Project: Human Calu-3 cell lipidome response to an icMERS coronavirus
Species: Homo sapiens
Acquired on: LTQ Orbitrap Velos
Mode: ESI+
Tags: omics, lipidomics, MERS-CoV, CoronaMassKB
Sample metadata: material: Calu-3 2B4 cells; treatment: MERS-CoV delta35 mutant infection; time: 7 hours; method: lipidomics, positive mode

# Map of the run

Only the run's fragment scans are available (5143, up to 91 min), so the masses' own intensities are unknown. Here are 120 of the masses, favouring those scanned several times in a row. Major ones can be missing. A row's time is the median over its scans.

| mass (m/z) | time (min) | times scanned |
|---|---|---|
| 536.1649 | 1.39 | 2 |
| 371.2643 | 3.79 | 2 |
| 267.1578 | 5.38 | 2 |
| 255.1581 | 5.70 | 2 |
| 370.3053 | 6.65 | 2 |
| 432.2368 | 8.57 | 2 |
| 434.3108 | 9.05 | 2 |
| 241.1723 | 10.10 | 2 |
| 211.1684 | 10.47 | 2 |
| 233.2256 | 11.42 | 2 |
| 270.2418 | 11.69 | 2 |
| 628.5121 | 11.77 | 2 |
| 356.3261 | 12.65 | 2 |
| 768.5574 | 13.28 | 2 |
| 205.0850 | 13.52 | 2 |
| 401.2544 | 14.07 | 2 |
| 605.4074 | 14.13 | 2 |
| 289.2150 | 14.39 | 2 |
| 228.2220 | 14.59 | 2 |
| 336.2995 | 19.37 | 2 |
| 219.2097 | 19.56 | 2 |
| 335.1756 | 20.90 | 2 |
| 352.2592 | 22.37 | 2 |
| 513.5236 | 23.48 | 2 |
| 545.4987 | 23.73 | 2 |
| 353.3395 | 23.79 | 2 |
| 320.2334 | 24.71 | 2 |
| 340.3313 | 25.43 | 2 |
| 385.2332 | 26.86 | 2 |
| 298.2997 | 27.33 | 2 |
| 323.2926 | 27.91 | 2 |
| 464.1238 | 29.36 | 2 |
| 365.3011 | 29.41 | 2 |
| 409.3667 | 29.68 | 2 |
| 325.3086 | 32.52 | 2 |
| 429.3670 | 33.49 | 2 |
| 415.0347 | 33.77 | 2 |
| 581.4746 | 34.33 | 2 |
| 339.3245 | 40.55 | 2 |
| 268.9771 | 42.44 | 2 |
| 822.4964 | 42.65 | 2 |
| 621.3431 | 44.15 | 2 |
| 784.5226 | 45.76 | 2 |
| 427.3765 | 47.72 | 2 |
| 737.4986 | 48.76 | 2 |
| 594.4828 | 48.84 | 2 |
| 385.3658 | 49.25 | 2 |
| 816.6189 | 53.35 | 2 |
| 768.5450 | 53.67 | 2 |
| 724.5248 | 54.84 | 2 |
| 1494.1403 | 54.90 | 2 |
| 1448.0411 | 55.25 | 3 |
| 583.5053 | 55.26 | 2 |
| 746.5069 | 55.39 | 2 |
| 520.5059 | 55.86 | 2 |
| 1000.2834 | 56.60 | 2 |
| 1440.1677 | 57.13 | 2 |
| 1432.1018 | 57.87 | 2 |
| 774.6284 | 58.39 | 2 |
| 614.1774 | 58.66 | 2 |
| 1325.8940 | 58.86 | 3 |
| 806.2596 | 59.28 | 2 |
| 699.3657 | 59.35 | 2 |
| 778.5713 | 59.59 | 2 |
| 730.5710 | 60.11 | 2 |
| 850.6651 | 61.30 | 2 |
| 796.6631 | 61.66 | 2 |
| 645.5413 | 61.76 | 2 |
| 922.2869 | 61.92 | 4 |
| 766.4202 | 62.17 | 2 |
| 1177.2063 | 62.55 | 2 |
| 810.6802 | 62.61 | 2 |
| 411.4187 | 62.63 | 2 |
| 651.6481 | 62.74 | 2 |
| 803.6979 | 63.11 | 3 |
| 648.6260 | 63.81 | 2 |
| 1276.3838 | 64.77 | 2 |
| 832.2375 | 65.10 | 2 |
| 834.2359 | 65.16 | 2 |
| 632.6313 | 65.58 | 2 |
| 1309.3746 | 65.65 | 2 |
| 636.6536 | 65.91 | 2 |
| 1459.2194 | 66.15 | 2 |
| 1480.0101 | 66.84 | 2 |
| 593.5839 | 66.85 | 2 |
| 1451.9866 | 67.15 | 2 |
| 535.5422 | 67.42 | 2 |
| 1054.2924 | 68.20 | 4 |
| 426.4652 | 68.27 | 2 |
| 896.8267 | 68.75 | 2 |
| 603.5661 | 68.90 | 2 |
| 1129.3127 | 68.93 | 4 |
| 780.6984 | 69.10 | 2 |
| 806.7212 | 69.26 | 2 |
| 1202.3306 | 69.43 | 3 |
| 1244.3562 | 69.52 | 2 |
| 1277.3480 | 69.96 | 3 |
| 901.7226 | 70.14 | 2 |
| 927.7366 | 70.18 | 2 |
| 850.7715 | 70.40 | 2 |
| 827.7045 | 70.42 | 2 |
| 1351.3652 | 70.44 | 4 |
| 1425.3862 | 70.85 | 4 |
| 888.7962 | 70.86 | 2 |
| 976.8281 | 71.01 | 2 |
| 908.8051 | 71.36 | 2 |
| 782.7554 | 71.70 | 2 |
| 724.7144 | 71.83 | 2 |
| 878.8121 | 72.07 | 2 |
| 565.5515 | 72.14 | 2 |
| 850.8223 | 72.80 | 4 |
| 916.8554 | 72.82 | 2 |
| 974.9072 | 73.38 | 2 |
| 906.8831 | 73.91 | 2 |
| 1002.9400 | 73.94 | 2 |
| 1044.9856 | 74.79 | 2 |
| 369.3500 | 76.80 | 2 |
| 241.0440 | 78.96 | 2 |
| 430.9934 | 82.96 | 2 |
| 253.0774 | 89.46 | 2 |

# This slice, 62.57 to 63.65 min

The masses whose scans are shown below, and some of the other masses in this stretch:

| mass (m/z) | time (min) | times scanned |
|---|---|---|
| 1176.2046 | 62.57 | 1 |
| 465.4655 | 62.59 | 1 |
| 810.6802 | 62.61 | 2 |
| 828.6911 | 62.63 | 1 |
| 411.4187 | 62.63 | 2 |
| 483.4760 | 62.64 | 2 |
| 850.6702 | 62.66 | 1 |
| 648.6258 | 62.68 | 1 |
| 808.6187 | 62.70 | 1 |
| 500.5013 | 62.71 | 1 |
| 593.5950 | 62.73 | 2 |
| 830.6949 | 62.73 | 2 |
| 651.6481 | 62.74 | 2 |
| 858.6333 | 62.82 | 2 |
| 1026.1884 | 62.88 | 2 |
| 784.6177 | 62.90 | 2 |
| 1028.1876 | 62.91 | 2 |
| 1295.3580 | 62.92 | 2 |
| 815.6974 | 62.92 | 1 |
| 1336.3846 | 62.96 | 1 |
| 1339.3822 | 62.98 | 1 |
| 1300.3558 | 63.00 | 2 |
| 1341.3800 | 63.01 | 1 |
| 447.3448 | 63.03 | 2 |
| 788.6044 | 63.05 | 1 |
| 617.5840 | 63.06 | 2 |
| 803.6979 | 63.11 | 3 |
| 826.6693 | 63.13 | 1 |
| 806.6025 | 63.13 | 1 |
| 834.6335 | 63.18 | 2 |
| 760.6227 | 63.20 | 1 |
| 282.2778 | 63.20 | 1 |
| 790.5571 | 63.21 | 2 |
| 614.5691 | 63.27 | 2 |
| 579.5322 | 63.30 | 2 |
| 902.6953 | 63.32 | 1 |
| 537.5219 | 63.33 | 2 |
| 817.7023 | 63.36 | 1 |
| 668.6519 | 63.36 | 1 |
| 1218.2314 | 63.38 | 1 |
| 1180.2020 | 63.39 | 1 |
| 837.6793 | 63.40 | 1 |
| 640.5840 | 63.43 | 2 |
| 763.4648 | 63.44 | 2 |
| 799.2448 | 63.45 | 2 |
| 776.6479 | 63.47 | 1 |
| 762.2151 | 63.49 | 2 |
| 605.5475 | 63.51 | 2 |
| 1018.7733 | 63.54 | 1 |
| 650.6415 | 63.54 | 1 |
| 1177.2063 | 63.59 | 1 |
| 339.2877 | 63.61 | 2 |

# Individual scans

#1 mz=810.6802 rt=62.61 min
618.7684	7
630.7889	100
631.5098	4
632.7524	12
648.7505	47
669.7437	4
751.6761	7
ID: The ion is C48H92NO8+. A better scan would help confirm this. Much of the strong signal is not assigned to this ion.

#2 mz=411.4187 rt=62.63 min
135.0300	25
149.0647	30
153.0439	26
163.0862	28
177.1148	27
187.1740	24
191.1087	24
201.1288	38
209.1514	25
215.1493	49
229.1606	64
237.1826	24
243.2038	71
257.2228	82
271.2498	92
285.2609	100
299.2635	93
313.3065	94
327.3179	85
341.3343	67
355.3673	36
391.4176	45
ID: Best ion formula, uncertain: C27H55O2+. A better scan would help confirm this. Much of the strong signal is not assigned to this ion.

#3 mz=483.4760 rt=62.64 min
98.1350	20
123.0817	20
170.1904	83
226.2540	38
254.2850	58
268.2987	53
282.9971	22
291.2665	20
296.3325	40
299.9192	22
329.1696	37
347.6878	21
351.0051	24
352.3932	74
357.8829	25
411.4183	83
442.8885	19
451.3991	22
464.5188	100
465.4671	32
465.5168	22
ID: Best ion formula, uncertain: C31H63O3+. A better scan would help confirm this.

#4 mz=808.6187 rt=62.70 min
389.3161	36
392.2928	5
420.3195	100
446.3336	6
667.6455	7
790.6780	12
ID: Best ion formula, uncertain: C47H87NO7P+. A better scan would help confirm this.

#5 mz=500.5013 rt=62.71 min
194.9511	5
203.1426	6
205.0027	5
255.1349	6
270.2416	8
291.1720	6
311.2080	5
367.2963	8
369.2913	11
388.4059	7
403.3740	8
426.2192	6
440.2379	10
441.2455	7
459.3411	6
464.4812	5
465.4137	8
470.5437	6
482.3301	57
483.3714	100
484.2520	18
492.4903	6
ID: Best ion formula, uncertain: C31H66NO3+. A better scan would help confirm this. Much of the strong signal is not assigned to this ion.

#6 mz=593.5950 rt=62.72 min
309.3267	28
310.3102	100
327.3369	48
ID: Likely CCCCCCCCCCCCCCCCCC(=O)NCCNC(=O)CCCCCCCCCCCCCCCCC or a close isomer (C38H76N2O2, [M+H]+). Confidence 0.75. Likely class: Fatty Acyls.
Assigned peaks: 327.3369: C20H43N2O+ | 310.3102: C20H40NO+ | 309.3267: C20H41N2+

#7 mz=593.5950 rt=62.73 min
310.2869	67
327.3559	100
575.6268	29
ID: Best ion formula, uncertain: C38H77N2O2+. A better scan would help confirm this. Much of the strong signal is not assigned to this ion.

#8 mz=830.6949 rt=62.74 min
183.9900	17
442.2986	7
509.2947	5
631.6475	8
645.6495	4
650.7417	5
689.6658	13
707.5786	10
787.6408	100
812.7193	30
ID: The ion is C48H97NO7P+. A better scan would help confirm this.

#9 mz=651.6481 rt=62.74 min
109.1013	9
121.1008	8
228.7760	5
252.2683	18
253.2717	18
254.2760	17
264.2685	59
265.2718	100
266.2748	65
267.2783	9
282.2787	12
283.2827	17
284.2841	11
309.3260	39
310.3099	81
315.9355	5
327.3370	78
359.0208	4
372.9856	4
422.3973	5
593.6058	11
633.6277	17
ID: Reads as inorganic or metal-containing ion. A better scan would help confirm this. Confidence 0.78.

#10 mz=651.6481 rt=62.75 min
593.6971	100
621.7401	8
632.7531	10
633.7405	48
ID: Reads as inorganic or metal-containing ion. Confidence 0.80.

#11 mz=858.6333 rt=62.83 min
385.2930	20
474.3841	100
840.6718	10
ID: The ion is C51H89NO7P+. Confidence 0.96. Likely class: Glycerophospholipids. A better scan would help confirm this.

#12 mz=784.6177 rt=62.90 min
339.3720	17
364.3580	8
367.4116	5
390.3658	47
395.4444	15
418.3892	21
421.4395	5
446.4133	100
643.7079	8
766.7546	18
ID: Lipid PE O-40:3 (C45H86NO7P, [M+H]+); chains and positions are not fixed. A better scan would help confirm this. Confidence 0.92.
Assigned peaks: 421.4395: C29H57O+ | 418.3892: C24H52NO4+ | 364.3580: C24H46NO+

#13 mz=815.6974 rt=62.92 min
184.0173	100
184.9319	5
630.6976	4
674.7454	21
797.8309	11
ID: Best ion formula, uncertain: C47H96N2O6P+.

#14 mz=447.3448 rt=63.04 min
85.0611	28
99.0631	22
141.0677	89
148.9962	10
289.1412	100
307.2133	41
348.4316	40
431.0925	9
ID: Best ion formula, uncertain: C28H47O4+. A better scan would help confirm this. Much of the strong signal is not assigned to this ion.

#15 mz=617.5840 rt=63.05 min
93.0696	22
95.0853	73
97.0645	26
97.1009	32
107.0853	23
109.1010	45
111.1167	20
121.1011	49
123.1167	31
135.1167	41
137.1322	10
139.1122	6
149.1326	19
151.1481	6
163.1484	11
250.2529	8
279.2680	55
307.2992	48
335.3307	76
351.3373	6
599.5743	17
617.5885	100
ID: Best ion formula, uncertain: C41H77O3+. A better scan would help confirm this. Confidence 0.74.
Assigned peaks: 617.5885: precursor | 599.5743: C41H75O2+ (H2O lost) | 335.3307: C23H43O+ | 307.2992: C21H39O+ | 279.2680: C19H35O+ | 163.1484: C12H19+ | 151.1481: C11H19+ | 149.1326: C11H17+ | 139.1122: C9H15O+ | 137.1322: C10H17+ | 135.1167: C10H15+ | 123.1167: C9H15+ | 121.1011: C9H13+ | 111.1167: C8H15+ | 109.1010: C8H13+ | 107.0853: C8H11+ | 97.1009: C7H13+ | 97.0645: C6H9O+ | 95.0853: C7H11+ | 93.0696: C7H9+

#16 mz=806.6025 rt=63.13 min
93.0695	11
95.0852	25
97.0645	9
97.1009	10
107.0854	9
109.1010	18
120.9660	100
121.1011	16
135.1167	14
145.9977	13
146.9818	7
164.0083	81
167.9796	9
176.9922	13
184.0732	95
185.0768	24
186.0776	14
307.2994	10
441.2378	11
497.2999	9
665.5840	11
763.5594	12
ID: Best ion formula, uncertain: C45H86NNaO7P+. Confidence 0.65. Likely class: Glycerophospholipids.
Assigned peaks: 763.5594: C43H81NaO7P+ (C2H5N lost) | 665.5840: C43H78NaO3+ | 497.2999: C25H47NaO6P+ | 441.2378: C21H39NaO6P+ | 307.2994: C21H39O+ | 176.9922: C3H7NaO5P+ | 164.0083: C2H8NNaO4P+ | 146.9818: C2H5NaO4P+ | 145.9977: C2H6NNaO3P+ | 135.1167: C10H15+ | 121.1011: C9H13+ | 109.1010: C8H13+ | 107.0854: C8H11+ | 97.1009: C7H13+ | 97.0645: C6H9O+ | 95.0852: C7H11+ | 93.0695: C7H9+

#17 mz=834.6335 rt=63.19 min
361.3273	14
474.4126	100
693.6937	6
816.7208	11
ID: The ion is C49H89NO7P+. A better scan would help confirm this.

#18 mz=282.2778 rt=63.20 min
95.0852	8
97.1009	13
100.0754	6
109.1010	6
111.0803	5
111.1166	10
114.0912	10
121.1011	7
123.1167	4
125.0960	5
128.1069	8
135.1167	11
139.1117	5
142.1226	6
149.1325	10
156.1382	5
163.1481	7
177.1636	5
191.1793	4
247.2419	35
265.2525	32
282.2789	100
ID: Tentatively the lipid FA 18:1 amide (C18H35NO, [M+H]+). Confidence 0.61.
Assigned peaks: 282.2789: precursor | 265.2525: C18H33O+ (NH3 lost) | 247.2419: C18H31+ (H2O + NH3 lost) | 156.1382: C9H18NO+ | 149.1325: C11H17+ | 142.1226: C8H16NO+ | 139.1117: C9H15O+ | 135.1167: C10H15+ | 128.1069: C7H14NO+ | 125.0960: C8H13O+ | 123.1167: C9H15+ | 121.1011: C9H13+ | 114.0912: C6H12NO+ | 111.1166: C8H15+ | 111.0803: C7H11O+ | 109.1010: C8H13+ | 100.0754: C5H10NO+ | 97.1009: C7H13+ | 95.0852: C7H11+

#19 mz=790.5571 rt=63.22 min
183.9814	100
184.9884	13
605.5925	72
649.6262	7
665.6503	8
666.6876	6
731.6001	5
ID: The ion is C42H81NO10P+. A better scan would help confirm this.

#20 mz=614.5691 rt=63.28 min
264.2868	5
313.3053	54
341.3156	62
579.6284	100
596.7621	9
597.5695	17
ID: Best ion formula, uncertain: C37H76NO5+. A better scan would help confirm this. Much of the strong signal is not assigned to this ion.

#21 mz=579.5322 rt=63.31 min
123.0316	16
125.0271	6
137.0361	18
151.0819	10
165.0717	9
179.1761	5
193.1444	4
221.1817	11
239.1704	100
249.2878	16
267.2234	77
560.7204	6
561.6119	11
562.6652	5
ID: The ion is C37H71O4+. A better scan would help confirm this.

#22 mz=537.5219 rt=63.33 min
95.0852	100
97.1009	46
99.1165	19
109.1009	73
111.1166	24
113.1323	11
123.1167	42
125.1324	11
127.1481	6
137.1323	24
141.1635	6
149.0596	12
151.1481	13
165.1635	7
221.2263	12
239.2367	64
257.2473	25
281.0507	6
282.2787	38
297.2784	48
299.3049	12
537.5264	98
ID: Formula candidates: C35H69O3+ 0.79. Top candidate: [M+H]+ of C35H68O3. If C35H69O3+: peaks explained: 297.2784 C19H37O2+, 257.2473 C16H33O2+, 239.2367 C16H31O+, 221.2263 C16H29+, 165.1635 C12H21+, 151.1481 C11H19+, 141.1635 C10H21+, 137.1323 C10H17+, 127.1481 C9H19+, 125.1324 C9H17+, 123.1167 C9H15+, 113.1323 C8H17+, 111.1166 C8H15+, 109.1009 C8H13+, 99.1165 C7H15+, 97.1009 C7H13+, 95.0852 C7H11+.

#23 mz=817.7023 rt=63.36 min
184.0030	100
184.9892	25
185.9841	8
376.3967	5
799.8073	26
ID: Best ion formula, uncertain: C47H96N2O6P+. The selected precursor is its M+2 isotope peak.

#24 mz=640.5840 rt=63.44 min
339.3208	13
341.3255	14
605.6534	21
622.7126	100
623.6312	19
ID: Best ion formula, uncertain: C39H78NO5+. A better scan would help confirm this. Much of the strong signal is not assigned to this ion.

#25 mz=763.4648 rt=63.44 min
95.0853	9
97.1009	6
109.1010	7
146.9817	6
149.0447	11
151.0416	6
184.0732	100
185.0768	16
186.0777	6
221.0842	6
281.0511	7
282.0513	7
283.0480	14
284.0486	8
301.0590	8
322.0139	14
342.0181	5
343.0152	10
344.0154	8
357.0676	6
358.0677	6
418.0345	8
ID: Small ions: 109.1010 C8H13+, 97.1009 C7H13+, 95.0853 C7H11+.

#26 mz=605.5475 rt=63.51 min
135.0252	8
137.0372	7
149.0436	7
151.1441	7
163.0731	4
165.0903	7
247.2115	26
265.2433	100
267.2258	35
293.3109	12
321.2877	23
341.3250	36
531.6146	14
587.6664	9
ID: The ion is C39H73O4+. A better scan would help confirm this.

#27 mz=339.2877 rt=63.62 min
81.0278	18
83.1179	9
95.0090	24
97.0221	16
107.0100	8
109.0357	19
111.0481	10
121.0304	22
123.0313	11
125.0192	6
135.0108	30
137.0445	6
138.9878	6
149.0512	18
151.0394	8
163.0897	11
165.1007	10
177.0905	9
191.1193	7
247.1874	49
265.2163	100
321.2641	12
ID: Best ion formula, uncertain: C21H39O3+. Much of the strong signal is not assigned to this ion.

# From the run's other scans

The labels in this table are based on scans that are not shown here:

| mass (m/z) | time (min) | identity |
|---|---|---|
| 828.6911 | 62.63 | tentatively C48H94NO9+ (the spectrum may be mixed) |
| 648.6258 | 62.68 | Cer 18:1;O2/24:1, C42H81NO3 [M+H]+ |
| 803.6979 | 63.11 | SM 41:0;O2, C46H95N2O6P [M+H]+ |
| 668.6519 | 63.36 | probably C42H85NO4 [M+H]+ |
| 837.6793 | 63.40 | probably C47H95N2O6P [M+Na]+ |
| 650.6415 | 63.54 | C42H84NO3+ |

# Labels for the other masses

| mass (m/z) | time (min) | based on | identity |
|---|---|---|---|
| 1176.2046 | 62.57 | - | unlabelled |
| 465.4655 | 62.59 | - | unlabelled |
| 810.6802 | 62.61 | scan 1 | probably C48H92NO8+ (the spectrum may be mixed) |
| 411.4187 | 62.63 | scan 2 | tentatively C27H55O2+ (the spectrum may be mixed) |
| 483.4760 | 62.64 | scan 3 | tentatively C31H63O3+ |
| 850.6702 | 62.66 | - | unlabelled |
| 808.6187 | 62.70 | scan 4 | tentatively C47H87NO7P+ |
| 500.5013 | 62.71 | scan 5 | tentatively C31H66NO3+ (the spectrum may be mixed) |
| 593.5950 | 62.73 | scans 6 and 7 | likely CCCCCCCCCCCCCCCCCC(=O)NCCNC(=O)CCCCCCCCCCCCCCCCC or an isomer, C38H76N2O2 [M+H]+, usually a lab contaminant |
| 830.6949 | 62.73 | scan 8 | probably C48H97NO7P+ |
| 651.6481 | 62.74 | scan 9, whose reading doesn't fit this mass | unlabelled |
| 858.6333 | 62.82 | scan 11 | probably C51H89NO7P+ |
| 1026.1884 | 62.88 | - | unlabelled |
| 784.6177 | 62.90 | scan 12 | likely PE O-40:3, C45H86NO7P [M+H]+ |
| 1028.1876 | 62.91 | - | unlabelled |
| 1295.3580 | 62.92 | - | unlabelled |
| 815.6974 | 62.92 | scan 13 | tentatively C47H96N2O6P+ |
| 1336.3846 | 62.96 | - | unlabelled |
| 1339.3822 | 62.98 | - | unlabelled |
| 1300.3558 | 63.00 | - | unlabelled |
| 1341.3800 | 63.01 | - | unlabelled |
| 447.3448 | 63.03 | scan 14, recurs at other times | tentatively C28H47O4+ (the spectrum may be mixed) (perhaps background, or a peak's tail) |
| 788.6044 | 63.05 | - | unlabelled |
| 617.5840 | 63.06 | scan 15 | tentatively C41H77O3+ |
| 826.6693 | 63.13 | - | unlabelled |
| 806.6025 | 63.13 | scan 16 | tentatively C45H86NNaO7P+ |
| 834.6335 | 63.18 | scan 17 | probably C49H89NO7P+ |
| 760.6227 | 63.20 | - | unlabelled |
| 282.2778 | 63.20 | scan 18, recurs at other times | tentatively FA 18:1 amide, C18H35NO [M+H]+, usually a lab contaminant (perhaps background, or a peak's tail) |
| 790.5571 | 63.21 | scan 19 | probably C42H81NO10P+ |
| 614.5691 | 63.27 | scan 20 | tentatively C37H76NO5+ (the spectrum may be mixed) |
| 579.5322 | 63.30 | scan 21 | probably C37H71O4+ |
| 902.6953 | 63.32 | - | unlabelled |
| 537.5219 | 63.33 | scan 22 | unlabelled |
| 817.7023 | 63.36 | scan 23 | perhaps an isotope peak of C47H96N2O6P+ |
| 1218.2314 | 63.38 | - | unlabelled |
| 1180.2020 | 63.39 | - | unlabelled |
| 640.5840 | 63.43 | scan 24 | tentatively C39H78NO5+ (the spectrum may be mixed) |
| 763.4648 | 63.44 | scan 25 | unlabelled |
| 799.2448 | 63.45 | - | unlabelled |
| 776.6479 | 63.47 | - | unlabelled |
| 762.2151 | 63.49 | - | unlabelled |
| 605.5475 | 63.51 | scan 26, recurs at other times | probably C39H73O4+ (perhaps background, or a peak's tail) |
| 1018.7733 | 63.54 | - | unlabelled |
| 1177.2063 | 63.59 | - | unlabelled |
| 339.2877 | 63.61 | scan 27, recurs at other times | tentatively C21H39O3+ (the spectrum may be mixed) (perhaps background, or a peak's tail) |